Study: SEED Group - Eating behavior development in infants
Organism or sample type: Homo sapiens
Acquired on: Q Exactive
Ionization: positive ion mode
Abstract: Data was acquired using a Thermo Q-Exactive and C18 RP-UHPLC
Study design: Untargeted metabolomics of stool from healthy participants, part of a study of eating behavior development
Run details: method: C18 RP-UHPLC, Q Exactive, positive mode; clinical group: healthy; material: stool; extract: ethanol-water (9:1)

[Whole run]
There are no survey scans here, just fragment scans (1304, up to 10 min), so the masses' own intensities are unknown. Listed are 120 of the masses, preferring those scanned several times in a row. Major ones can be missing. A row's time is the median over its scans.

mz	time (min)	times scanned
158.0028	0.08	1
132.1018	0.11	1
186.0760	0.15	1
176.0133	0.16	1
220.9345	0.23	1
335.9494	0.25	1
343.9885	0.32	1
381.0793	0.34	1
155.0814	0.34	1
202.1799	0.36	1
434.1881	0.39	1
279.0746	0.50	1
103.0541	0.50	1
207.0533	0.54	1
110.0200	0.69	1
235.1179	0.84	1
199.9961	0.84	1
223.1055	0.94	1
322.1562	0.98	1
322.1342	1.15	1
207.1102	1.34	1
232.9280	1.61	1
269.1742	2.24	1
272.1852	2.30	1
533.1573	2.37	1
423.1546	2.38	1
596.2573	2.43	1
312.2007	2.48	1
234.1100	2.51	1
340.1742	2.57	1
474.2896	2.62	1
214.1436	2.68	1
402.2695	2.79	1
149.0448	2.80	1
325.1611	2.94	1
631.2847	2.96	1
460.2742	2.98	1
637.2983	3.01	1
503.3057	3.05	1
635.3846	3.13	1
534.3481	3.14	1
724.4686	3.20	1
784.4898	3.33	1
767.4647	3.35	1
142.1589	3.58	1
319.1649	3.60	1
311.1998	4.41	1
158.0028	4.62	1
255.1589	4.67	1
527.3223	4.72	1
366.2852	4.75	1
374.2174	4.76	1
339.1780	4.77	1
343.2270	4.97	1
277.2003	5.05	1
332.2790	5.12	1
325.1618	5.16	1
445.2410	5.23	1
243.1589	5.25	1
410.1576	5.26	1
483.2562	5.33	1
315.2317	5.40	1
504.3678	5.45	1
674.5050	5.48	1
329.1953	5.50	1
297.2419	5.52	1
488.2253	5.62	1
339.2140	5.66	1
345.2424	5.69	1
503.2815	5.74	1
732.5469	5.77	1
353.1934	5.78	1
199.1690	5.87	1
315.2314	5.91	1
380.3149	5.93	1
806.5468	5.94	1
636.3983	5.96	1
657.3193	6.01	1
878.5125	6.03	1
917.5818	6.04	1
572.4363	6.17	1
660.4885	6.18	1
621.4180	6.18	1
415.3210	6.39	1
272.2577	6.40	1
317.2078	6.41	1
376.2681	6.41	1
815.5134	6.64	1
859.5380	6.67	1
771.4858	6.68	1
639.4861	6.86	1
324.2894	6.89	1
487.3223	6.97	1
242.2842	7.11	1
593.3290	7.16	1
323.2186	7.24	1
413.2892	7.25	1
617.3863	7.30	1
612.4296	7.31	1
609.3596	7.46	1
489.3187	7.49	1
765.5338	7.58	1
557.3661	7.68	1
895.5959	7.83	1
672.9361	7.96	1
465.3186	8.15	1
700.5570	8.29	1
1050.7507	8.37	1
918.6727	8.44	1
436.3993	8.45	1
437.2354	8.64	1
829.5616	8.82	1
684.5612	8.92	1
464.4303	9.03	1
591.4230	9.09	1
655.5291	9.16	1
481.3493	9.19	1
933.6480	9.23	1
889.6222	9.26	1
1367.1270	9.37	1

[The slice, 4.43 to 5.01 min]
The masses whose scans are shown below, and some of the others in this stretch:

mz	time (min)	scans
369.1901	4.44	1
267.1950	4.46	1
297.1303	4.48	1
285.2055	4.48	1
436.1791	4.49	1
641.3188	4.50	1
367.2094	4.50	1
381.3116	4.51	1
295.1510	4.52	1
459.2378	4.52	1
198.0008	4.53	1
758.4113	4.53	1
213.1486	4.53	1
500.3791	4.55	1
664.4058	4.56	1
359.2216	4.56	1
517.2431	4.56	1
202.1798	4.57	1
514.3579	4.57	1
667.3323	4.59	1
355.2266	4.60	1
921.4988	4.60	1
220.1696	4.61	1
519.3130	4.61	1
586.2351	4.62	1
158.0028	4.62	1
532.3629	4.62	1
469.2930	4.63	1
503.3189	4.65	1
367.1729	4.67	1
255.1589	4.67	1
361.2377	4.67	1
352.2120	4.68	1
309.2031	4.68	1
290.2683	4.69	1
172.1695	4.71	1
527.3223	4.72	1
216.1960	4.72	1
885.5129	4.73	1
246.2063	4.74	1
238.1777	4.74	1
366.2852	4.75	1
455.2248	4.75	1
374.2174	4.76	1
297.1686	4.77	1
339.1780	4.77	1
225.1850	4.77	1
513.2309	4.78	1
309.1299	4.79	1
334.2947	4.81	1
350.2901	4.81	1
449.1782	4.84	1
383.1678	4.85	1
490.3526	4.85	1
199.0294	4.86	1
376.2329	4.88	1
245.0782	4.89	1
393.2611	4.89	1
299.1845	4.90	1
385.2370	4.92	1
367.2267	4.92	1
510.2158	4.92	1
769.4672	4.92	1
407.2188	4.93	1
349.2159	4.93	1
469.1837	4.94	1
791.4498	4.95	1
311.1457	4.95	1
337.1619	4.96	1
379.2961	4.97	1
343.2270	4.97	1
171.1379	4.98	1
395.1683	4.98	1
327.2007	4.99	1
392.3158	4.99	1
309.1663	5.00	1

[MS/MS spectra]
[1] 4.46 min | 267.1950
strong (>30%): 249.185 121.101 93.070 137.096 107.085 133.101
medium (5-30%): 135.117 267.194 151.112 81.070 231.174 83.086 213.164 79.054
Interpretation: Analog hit: FA 18:2;O3 | [M+H-2H2O]+ | delta -26.0157 | -C2H2. Ion formula C16H27O3+. The scaffold is a hypothesis.
Assigned peaks: 267.194: precursor; 249.185: C16H25O2+ (loss of H2O); 231.174: C16H23O+ (loss of 2 H2O); 213.164: C16H21+ (loss of 3 H2O); 151.112: C10H15O+; 137.096: C9H13O+; 135.117: C10H15+; 121.101: C9H13+; 107.085: C8H11+; 93.070: C7H9+; 83.086: C6H11+; 81.070: C6H9+; 79.054: C6H7+

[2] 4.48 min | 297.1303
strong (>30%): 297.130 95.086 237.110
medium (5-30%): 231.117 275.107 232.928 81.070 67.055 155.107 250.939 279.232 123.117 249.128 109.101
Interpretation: Tentative composition C13H22NaO6+.
Assigned peaks: 297.130: precursor; 237.110: C11H18NaO4+ (loss of C2H4O2); 155.107: C9H15O2+; 123.117: C9H15+; 109.101: C8H13+; 95.086: C7H11+; 81.070: C6H9+; 67.055: C5H7+

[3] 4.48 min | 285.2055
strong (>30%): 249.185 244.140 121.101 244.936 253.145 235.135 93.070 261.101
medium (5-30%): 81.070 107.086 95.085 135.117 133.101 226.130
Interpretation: The ion is C16H29O4+.
Assigned peaks: 249.185: C16H25O2+ (loss of 2 H2O); 135.117: C10H15+; 121.101: C9H13+; 107.086: C8H11+; 95.085: C7H11+; 93.070: C7H9+; 81.070: C6H9+

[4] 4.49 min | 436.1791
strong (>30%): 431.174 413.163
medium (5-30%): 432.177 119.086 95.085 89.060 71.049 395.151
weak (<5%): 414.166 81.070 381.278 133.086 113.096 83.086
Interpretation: Small ions: 119.086 C9H11+, 95.085 C7H11+, 89.060 C4H9O2+, 71.049 C4H7O+.

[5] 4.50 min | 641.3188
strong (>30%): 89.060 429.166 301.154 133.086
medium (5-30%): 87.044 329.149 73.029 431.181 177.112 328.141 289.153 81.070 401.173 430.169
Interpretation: Small ions: 89.060 C4H9O2+, 87.044 C4H7O2+, 81.070 C6H9+, 73.029 C3H5O2+. Often a marker: 89.060 (polyethylene glycol unit); isomers are possible.

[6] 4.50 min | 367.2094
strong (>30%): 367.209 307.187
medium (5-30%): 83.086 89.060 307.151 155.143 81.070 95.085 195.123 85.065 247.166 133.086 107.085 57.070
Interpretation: Ion C18H32NaO6+, likely [M+Na]+ of C18H32O6; structure open.
Assigned peaks: 367.209: precursor; 307.187: C16H28NaO4+ (loss of C2H4O2); 307.151: C15H24NaO5+ (loss of C3H8O); 247.166: C14H24NaO2+; 195.123: C8H19O5+; 155.143: C10H19O+; 107.085: C8H11+; 95.085: C7H11+; 89.060: C4H9O2+; 85.065: C5H9O+; 83.086: C6H11+; 81.070: C6H9+; 57.070: C4H9+

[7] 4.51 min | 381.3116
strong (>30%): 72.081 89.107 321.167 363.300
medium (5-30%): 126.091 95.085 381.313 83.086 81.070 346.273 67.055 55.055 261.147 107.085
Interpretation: Ion C22H41N2O3+, likely [M+H]+ of C22H40N2O3; structure open.
Assigned peaks: 381.313: precursor; 363.300: C22H39N2O2+ (loss of H2O); 346.273: C22H36NO2+ (loss of H2O + NH3); 126.091: C7H12NO+; 107.085: C8H11+; 95.085: C7H11+; 89.107: C4H13N2+; 83.086: C6H11+; 81.070: C6H9+; 72.081: C4H10N+; 67.055: C5H7+; 55.055: C4H7+
Ranked candidates for C22H40N2O3 [M+H]+: CCCCCC(O)C=CC1CCC(=O)C1CCCCC(=O)NCCCCN (in silico): 11%; something else: 89%

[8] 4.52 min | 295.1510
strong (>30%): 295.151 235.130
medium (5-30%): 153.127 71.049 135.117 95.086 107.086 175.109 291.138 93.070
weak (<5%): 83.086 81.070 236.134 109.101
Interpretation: Ion C14H24NaO5+, likely [M+Na]+ of C14H24O5; structure open. This scan alone may not settle the call.
Assigned peaks: 295.151: precursor; 235.130: C12H20NaO3+ (loss of C2H4O2); 175.109: C10H16NaO+; 153.127: C10H17O+; 135.117: C10H15+; 109.101: C8H13+; 107.086: C8H11+; 95.086: C7H11+; 93.070: C7H9+; 83.086: C6H11+; 81.070: C6H9+; 71.049: C4H7O+

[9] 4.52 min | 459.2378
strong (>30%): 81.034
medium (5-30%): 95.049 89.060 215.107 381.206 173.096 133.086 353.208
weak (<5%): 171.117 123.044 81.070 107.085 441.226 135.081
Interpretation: Ion C26H35O7+, likely [M+H]+ of C26H34O7; structure open.
Assigned peaks: 381.206: C24H29O4+ (loss of C2H6O3); 215.107: C14H15O2+; 173.096: C12H13O+; 171.117: C13H15+; 123.044: C7H7O2+; 95.049: C6H7O+; 81.034: C5H5O+

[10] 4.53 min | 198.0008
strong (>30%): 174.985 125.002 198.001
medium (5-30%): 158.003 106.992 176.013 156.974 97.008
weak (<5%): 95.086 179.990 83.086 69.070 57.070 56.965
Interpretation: Likely calcium adduct ion: CaC5H8N3OS+.

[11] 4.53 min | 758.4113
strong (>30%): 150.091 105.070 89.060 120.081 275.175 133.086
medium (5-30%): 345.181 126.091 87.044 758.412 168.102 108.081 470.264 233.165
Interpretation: Tentative composition C42H56N5O8+.
Assigned peaks: 758.412: precursor; 470.264: C26H36N3O5+; 345.181: C19H25N2O4+; 275.175: C16H23N2O2+; 233.165: C14H21N2O+; 168.102: C9H14NO2+; 150.091: C9H12NO+; 126.091: C7H12NO+; 120.081: C8H10N+; 108.081: C7H10N+; 105.070: C8H9+; 87.044: C4H7O2+

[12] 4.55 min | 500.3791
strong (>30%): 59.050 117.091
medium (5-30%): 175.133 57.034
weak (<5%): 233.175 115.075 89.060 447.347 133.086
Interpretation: Likely PPG (8), CC(O)COC(C)COC(C)COC(C)COC(C)COC(C)COC(C)COC(C)CO (C24H50O9, [M+NH4]+).
Assigned peaks: 233.175: C12H25O4+; 175.133: C9H19O3+; 117.091: C6H13O2+; 59.050: C3H7O+; 57.034: C3H5O+
Ranked candidates for C24H50O9 [M+NH4]+: PPG (8), CC(O)COC(C)COC(C)COC(C)COC(C)COC(C)COC(C)COC(C)CO: 72%; CC(O)COC(C)COC(C)COC(C)COCC(C)OCC(C)OCC(C)OCC(C)O: 6%; something else: 22%

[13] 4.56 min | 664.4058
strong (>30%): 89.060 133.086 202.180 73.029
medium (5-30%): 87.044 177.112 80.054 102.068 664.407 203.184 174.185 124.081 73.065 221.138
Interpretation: Small ions: 174.185 C10H24NO+, 89.060 C4H9O2+, 87.044 C4H7O2+, 73.065 C4H9O+, 73.029 C3H5O2+. Often a marker: 89.060 (polyethylene glycol unit); isomers are possible. Formula candidates: C36H58NO10+, score 0.39; C33H62NO10S+, score 0.13.

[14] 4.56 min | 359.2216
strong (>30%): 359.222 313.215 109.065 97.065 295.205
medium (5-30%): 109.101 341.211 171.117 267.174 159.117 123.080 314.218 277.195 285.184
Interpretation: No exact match. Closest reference: 17alpha-hydroxyprogesterone, CC(=O)C1(O)CCC2C3CC=C4CC(=O)CCC4(C)C3CCC21C ([M+H]+ 331.2268), shifted by +27.9949 (+CO). Formula C22H30O4, [M+H]+. The formula is firmer than the structure.
Assigned peaks: 359.222: precursor; 341.211: C22H29O3+ (loss of H2O); 313.215: C21H29O2+ (loss of CH2O2); 295.205: C21H27O+ (loss of CH2O2 + H2O); 277.195: C21H25+; 171.117: C13H15+; 159.117: C12H15+; 123.080: C8H11O+; 109.065: C7H9O+; 97.065: C6H9O+

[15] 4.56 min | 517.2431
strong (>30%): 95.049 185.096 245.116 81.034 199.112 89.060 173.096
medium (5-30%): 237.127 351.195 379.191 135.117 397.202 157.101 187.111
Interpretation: Ion C28H37O9+, likely [M+H]+ of C28H36O9; structure open.
Assigned peaks: 397.202: C24H29O5+; 379.191: C24H27O4+; 351.195: C23H27O3+; 245.116: C15H17O3+; 237.127: C17H17O+; 199.112: C14H15O+; 187.111: C13H15O+; 185.096: C13H13O+; 173.096: C12H13O+; 157.101: C12H13+; 135.117: C10H15+; 95.049: C6H7O+; 89.060: C4H9O2+; 81.034: C5H5O+

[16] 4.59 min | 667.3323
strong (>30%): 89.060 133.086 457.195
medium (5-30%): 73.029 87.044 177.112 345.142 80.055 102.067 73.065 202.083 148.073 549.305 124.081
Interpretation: Small ions: 89.060 C4H9O2+, 87.044 C4H7O2+, 73.065 C4H9O+, 73.029 C3H5O2+. Often a marker: 89.060 (polyethylene glycol unit); isomers are possible.

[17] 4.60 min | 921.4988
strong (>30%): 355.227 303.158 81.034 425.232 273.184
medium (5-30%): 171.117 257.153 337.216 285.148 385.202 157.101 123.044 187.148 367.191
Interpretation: Tentative composition C52H73O14+.
Assigned peaks: 425.232: C26H33O5+; 385.202: C23H29O5+; 367.191: C23H27O4+; 355.227: C23H31O3+; 337.216: C23H29O2+; 303.158: C18H23O4+; 285.148: C18H21O3+; 273.184: C18H25O2+; 257.153: C17H21O2+; 187.148: C14H19+; 171.117: C13H15+; 157.101: C12H13+; 123.044: C7H7O2+; 81.034: C5H5O+

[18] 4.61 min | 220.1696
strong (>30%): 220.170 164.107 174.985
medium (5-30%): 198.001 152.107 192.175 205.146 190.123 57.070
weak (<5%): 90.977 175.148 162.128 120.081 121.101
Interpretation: Ion C14H22NO+, likely [M+H]+ of C14H21NO; structure open.
Assigned peaks: 220.170: precursor; 205.146: C13H19NO+•; 192.175: C13H22N+ (loss of CO); 190.123: C12H16NO+ (loss of C2H6); 175.148: C13H19+ (loss of CH3NO); 164.107: C10H14NO+ (loss of C4H8); 162.128: C11H16N+ (loss of C3H6O); 152.107: C9H14NO+ (loss of C5H8); 121.101: C9H13+ (loss of C5H9NO); 120.081: C8H10N+; 57.070: C4H9+

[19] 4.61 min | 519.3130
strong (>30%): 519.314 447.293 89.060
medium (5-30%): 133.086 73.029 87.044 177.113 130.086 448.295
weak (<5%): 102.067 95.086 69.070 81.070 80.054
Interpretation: Ion C24H48NaO10+, likely [M+Na]+ of C24H48O10; structure open.
Assigned peaks: 519.314: precursor; 447.293: C21H44NaO8+ (loss of C3H4O2); 177.113: C8H17O4+; 95.086: C7H11+; 89.060: C4H9O2+; 87.044: C4H7O2+; 81.070: C6H9+; 73.029: C3H5O2+; 69.070: C5H9+
Ranked candidates for C24H48O10 [M+Na]+: CCCCCCCOCCOCCOCCOCCOCCOCCOCCOCCC(=O)O: 28%; CCCCCCCCCCCC(=O)OCC(O)COCC(O)COCC(O)COCC(O)CO: 5%; CCCCCCC(OCC(O)CO)C(O)C(O)C(CCCCCCCC(=O)O)OCC(O)CO: 4%; something else: 63%

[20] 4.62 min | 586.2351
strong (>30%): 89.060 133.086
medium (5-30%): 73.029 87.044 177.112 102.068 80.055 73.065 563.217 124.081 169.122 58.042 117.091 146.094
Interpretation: Formula candidates: C23H40NO16+, score 0.55. Under C23H40NO16+: peaks explained: 177.112 C8H17O4+, 169.122 C10H17O2+, 117.091 C6H13O2+, 89.060 C4H9O2+, 87.044 C4H7O2+, 73.065 C4H9O+, 73.029 C3H5O2+.

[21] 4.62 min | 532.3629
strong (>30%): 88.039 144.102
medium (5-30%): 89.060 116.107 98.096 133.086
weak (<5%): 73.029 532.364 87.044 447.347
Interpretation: Formula candidates: C31H50NO6+, score 0.89. Under C31H50NO6+: assigned ions: 144.102 C7H14NO2+, 116.107 C6H14NO+, 98.096 C6H12N+, 88.039 C3H6NO2+, 73.029 C3H5O2+.

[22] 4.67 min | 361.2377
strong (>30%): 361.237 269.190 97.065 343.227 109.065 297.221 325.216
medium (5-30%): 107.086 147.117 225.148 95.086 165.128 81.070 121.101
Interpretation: The ion is C22H33O4+.
Assigned peaks: 361.237: precursor; 343.227: C22H31O3+ (loss of H2O); 325.216: C22H29O2+ (loss of 2 H2O); 297.221: C21H29O+ (loss of CH2O2 + H2O); 269.190: C19H25O+ (loss of C3H8O3); 225.148: C13H21O3+; 165.128: C11H17O+; 147.117: C11H15+; 121.101: C9H13+; 109.065: C7H9O+; 107.086: C8H11+; 97.065: C6H9O+; 95.086: C7H11+; 81.070: C6H9+

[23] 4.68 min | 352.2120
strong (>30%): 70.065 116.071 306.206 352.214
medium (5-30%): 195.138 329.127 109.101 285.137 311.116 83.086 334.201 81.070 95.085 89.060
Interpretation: Ion C19H30NO5+, likely [M+H]+ of C19H29NO5; structure open.
Assigned peaks: 352.214: precursor; 334.201: C19H28NO4+ (loss of H2O); 306.206: C18H28NO3+ (loss of CH2O2); 195.138: C12H19O2+; 116.071: C5H10NO2+; 109.101: C8H13+; 95.085: C7H11+; 83.086: C6H11+; 81.070: C6H9+; 70.065: C4H8N+

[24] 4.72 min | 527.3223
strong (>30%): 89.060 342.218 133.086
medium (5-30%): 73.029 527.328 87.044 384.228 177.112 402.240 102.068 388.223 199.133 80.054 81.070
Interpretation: Small ions: 89.060 C4H9O2+, 87.044 C4H7O2+, 81.070 C6H9+, 73.029 C3H5O2+. Often a marker: 89.060 (polyethylene glycol unit); isomers are possible.

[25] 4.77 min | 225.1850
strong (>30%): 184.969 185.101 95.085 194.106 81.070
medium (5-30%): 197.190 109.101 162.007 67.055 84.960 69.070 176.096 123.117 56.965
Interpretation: The ion is C14H25O2+. Much of the strong signal is not assigned to this ion.

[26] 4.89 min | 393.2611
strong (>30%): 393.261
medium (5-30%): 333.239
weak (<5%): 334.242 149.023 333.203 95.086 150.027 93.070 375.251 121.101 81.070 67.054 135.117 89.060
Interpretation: Ion C21H38NaO5+, likely [M+Na]+ of C21H38O5; structure open.
Assigned peaks: 393.261: precursor; 375.251: C21H36NaO4+ (loss of H2O); 333.239: C19H34NaO3+ (loss of C2H4O2); 333.203: C18H30NaO4+ (loss of C3H8O); 135.117: C10H15+; 121.101: C9H13+; 95.086: C7H11+; 93.070: C7H9+; 81.070: C6H9+; 67.054: C5H7+

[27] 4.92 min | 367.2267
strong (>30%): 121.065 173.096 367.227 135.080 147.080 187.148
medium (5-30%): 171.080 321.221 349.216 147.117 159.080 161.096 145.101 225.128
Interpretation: The ion is C24H31O3+.
Assigned peaks: 367.227: precursor; 349.216: C24H29O2+ (loss of H2O); 321.221: C23H29O+ (loss of CH2O2); 225.128: C16H17O+; 187.148: C14H19+; 173.096: C12H13O+; 171.080: C12H11O+; 161.096: C11H13O+; 159.080: C11H11O+; 147.117: C11H15+; 147.080: C10H11O+; 145.101: C11H13+; 135.080: C9H11O+; 121.065: C8H9O+

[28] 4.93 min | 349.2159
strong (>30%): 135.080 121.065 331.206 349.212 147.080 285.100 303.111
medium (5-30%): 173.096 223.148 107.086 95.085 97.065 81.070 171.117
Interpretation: The ion is C24H29O2+.
Assigned peaks: 331.206: C24H27O+ (loss of H2O); 223.148: C17H19+; 173.096: C12H13O+; 171.117: C13H15+; 147.080: C10H11O+; 135.080: C9H11O+; 121.065: C8H9O+; 107.086: C8H11+; 97.065: C6H9O+; 95.085: C7H11+; 81.070: C6H9+

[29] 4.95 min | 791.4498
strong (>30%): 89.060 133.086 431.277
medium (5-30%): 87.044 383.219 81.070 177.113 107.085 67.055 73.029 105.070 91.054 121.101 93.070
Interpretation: Tentative composition C48H64NaO8+. Another ion of the same compound would help confirm this.
Assigned peaks: 383.219: C22H32NaO4+; 121.101: C9H13+; 107.085: C8H11+; 105.070: C8H9+; 93.070: C7H9+; 91.054: C7H7+; 87.044: C4H7O2+; 81.070: C6H9+; 73.029: C3H5O2+; 67.055: C5H7+

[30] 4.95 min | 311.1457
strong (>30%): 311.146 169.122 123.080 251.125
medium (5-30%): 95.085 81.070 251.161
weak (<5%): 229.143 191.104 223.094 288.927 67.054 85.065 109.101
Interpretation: Ion C14H24NaO6+, likely [M+Na]+ of C14H24O6; structure open.
Assigned peaks: 311.146: precursor; 251.125: C12H20NaO4+ (loss of C2H4O2); 229.143: C12H21O4+ (loss of C2H3NaO2); 223.094: C10H16NaO4+ (loss of C4H8O2); 191.104: C10H16NaO2+; 169.122: C10H17O2+; 123.080: C8H11O+; 109.101: C8H13+; 95.085: C7H11+; 85.065: C5H9O+; 81.070: C6H9+; 67.054: C5H7+

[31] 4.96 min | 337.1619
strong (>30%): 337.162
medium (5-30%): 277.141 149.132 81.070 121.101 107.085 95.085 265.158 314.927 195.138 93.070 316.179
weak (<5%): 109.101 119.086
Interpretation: Ion C16H26NaO6+, likely [M+Na]+ of C16H26O6; structure open.
Assigned peaks: 337.162: precursor; 277.141: C14H22NaO4+ (loss of C2H4O2); 195.138: C12H19O2+; 149.132: C11H17+; 121.101: C9H13+; 119.086: C9H11+; 109.101: C8H13+; 107.085: C8H11+; 95.085: C7H11+; 93.070: C7H9+; 81.070: C6H9+

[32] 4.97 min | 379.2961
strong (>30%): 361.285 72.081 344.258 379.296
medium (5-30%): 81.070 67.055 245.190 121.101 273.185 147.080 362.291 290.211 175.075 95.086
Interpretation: Ion C22H39N2O3+, likely [M+H]+ of C22H38N2O3; structure open.
Assigned peaks: 379.296: precursor; 361.285: C22H37N2O2+ (loss of H2O); 344.258: C22H34NO2+ (loss of H2O + NH3); 290.211: C18H28NO2+ (loss of C4H11NO); 245.190: C17H25O+; 175.075: C11H11O2+; 147.080: C10H11O+; 121.101: C9H13+; 95.086: C7H11+; 81.070: C6H9+; 72.081: C4H10N+; 67.055: C5H7+

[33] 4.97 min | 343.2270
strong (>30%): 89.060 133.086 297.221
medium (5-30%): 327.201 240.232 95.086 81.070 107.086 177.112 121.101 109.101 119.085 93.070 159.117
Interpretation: The ion is C22H31O3+.
Assigned peaks: 297.221: C21H29O+ (loss of CH2O2); 159.117: C12H15+; 121.101: C9H13+; 119.085: C9H11+; 109.101: C8H13+; 107.086: C8H11+; 95.086: C7H11+; 93.070: C7H9+; 81.070: C6H9+

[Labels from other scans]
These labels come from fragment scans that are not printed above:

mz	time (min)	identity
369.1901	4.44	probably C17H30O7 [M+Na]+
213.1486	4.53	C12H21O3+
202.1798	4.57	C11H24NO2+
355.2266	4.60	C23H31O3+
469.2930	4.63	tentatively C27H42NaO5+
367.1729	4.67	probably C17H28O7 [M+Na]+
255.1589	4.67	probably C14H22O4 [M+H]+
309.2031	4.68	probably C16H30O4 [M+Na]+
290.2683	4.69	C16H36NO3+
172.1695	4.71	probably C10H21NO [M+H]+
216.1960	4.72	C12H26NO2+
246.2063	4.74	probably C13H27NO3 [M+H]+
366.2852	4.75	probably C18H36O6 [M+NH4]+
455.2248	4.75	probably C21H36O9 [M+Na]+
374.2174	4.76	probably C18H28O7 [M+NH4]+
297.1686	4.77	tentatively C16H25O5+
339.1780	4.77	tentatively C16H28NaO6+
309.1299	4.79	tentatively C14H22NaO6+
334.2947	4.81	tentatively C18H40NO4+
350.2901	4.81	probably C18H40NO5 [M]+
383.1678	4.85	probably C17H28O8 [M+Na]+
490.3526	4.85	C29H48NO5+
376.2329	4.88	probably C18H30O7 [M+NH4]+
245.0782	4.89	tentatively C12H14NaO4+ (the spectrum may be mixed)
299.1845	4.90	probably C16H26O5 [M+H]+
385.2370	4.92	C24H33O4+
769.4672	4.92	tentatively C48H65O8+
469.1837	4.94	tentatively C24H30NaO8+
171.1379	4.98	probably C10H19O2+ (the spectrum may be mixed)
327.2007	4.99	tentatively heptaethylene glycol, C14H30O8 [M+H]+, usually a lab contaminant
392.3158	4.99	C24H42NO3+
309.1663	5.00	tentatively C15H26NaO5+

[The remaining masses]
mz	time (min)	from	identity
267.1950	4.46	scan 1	C16H27O3+
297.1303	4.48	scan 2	tentatively C13H22NaO6+
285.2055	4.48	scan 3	C16H29O4+
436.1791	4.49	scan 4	unlabelled
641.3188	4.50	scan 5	unlabelled
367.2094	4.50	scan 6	probably C18H32O6 [M+Na]+
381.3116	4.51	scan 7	probably C22H40N2O3 [M+H]+
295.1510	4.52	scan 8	probably C14H24O5 [M+Na]+
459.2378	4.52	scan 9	probably C26H34O7 [M+H]+
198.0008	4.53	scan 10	probably a calcium adduct ion
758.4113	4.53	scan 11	tentatively C42H56N5O8+
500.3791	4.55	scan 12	likely PPG (8), C24H50O9 [M+NH4]+, usually a lab contaminant
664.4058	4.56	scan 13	unlabelled
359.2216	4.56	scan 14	probably C22H30O4 [M+H]+
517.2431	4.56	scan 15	probably C28H36O9 [M+H]+
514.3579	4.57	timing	probably [M+NH4]+ of the molecule that gives 519.3130 (C24H48O10)
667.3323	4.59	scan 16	unlabelled
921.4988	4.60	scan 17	tentatively C52H73O14+
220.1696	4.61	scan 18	probably C14H21NO [M+H]+
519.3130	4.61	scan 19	probably C24H48O10 [M+Na]+
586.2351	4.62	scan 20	unlabelled
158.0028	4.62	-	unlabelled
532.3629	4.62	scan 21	unlabelled
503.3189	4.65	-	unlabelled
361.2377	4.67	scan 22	C22H33O4+
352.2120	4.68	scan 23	probably C19H29NO5 [M+H]+
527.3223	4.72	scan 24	unlabelled
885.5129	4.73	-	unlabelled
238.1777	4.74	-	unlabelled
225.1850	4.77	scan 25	probably C14H25O2+ (the spectrum may be mixed)
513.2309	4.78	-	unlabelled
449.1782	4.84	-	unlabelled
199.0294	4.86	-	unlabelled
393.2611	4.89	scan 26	probably C21H38O5 [M+Na]+
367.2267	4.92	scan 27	C24H31O3+
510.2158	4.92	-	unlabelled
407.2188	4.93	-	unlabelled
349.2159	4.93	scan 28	C24H29O2+
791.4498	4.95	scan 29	tentatively C48H64NaO8+
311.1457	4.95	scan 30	probably C14H24O6 [M+Na]+
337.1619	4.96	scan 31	probably C16H26O6 [M+Na]+
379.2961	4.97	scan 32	probably C22H38N2O3 [M+H]+
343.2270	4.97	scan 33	C22H31O3+
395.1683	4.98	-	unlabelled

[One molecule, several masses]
- At 4.61 min, 2 masses probably come from one molecule, C24H48O10: 519.3130 [M+Na]+ and 514.3579 [M+NH4]+.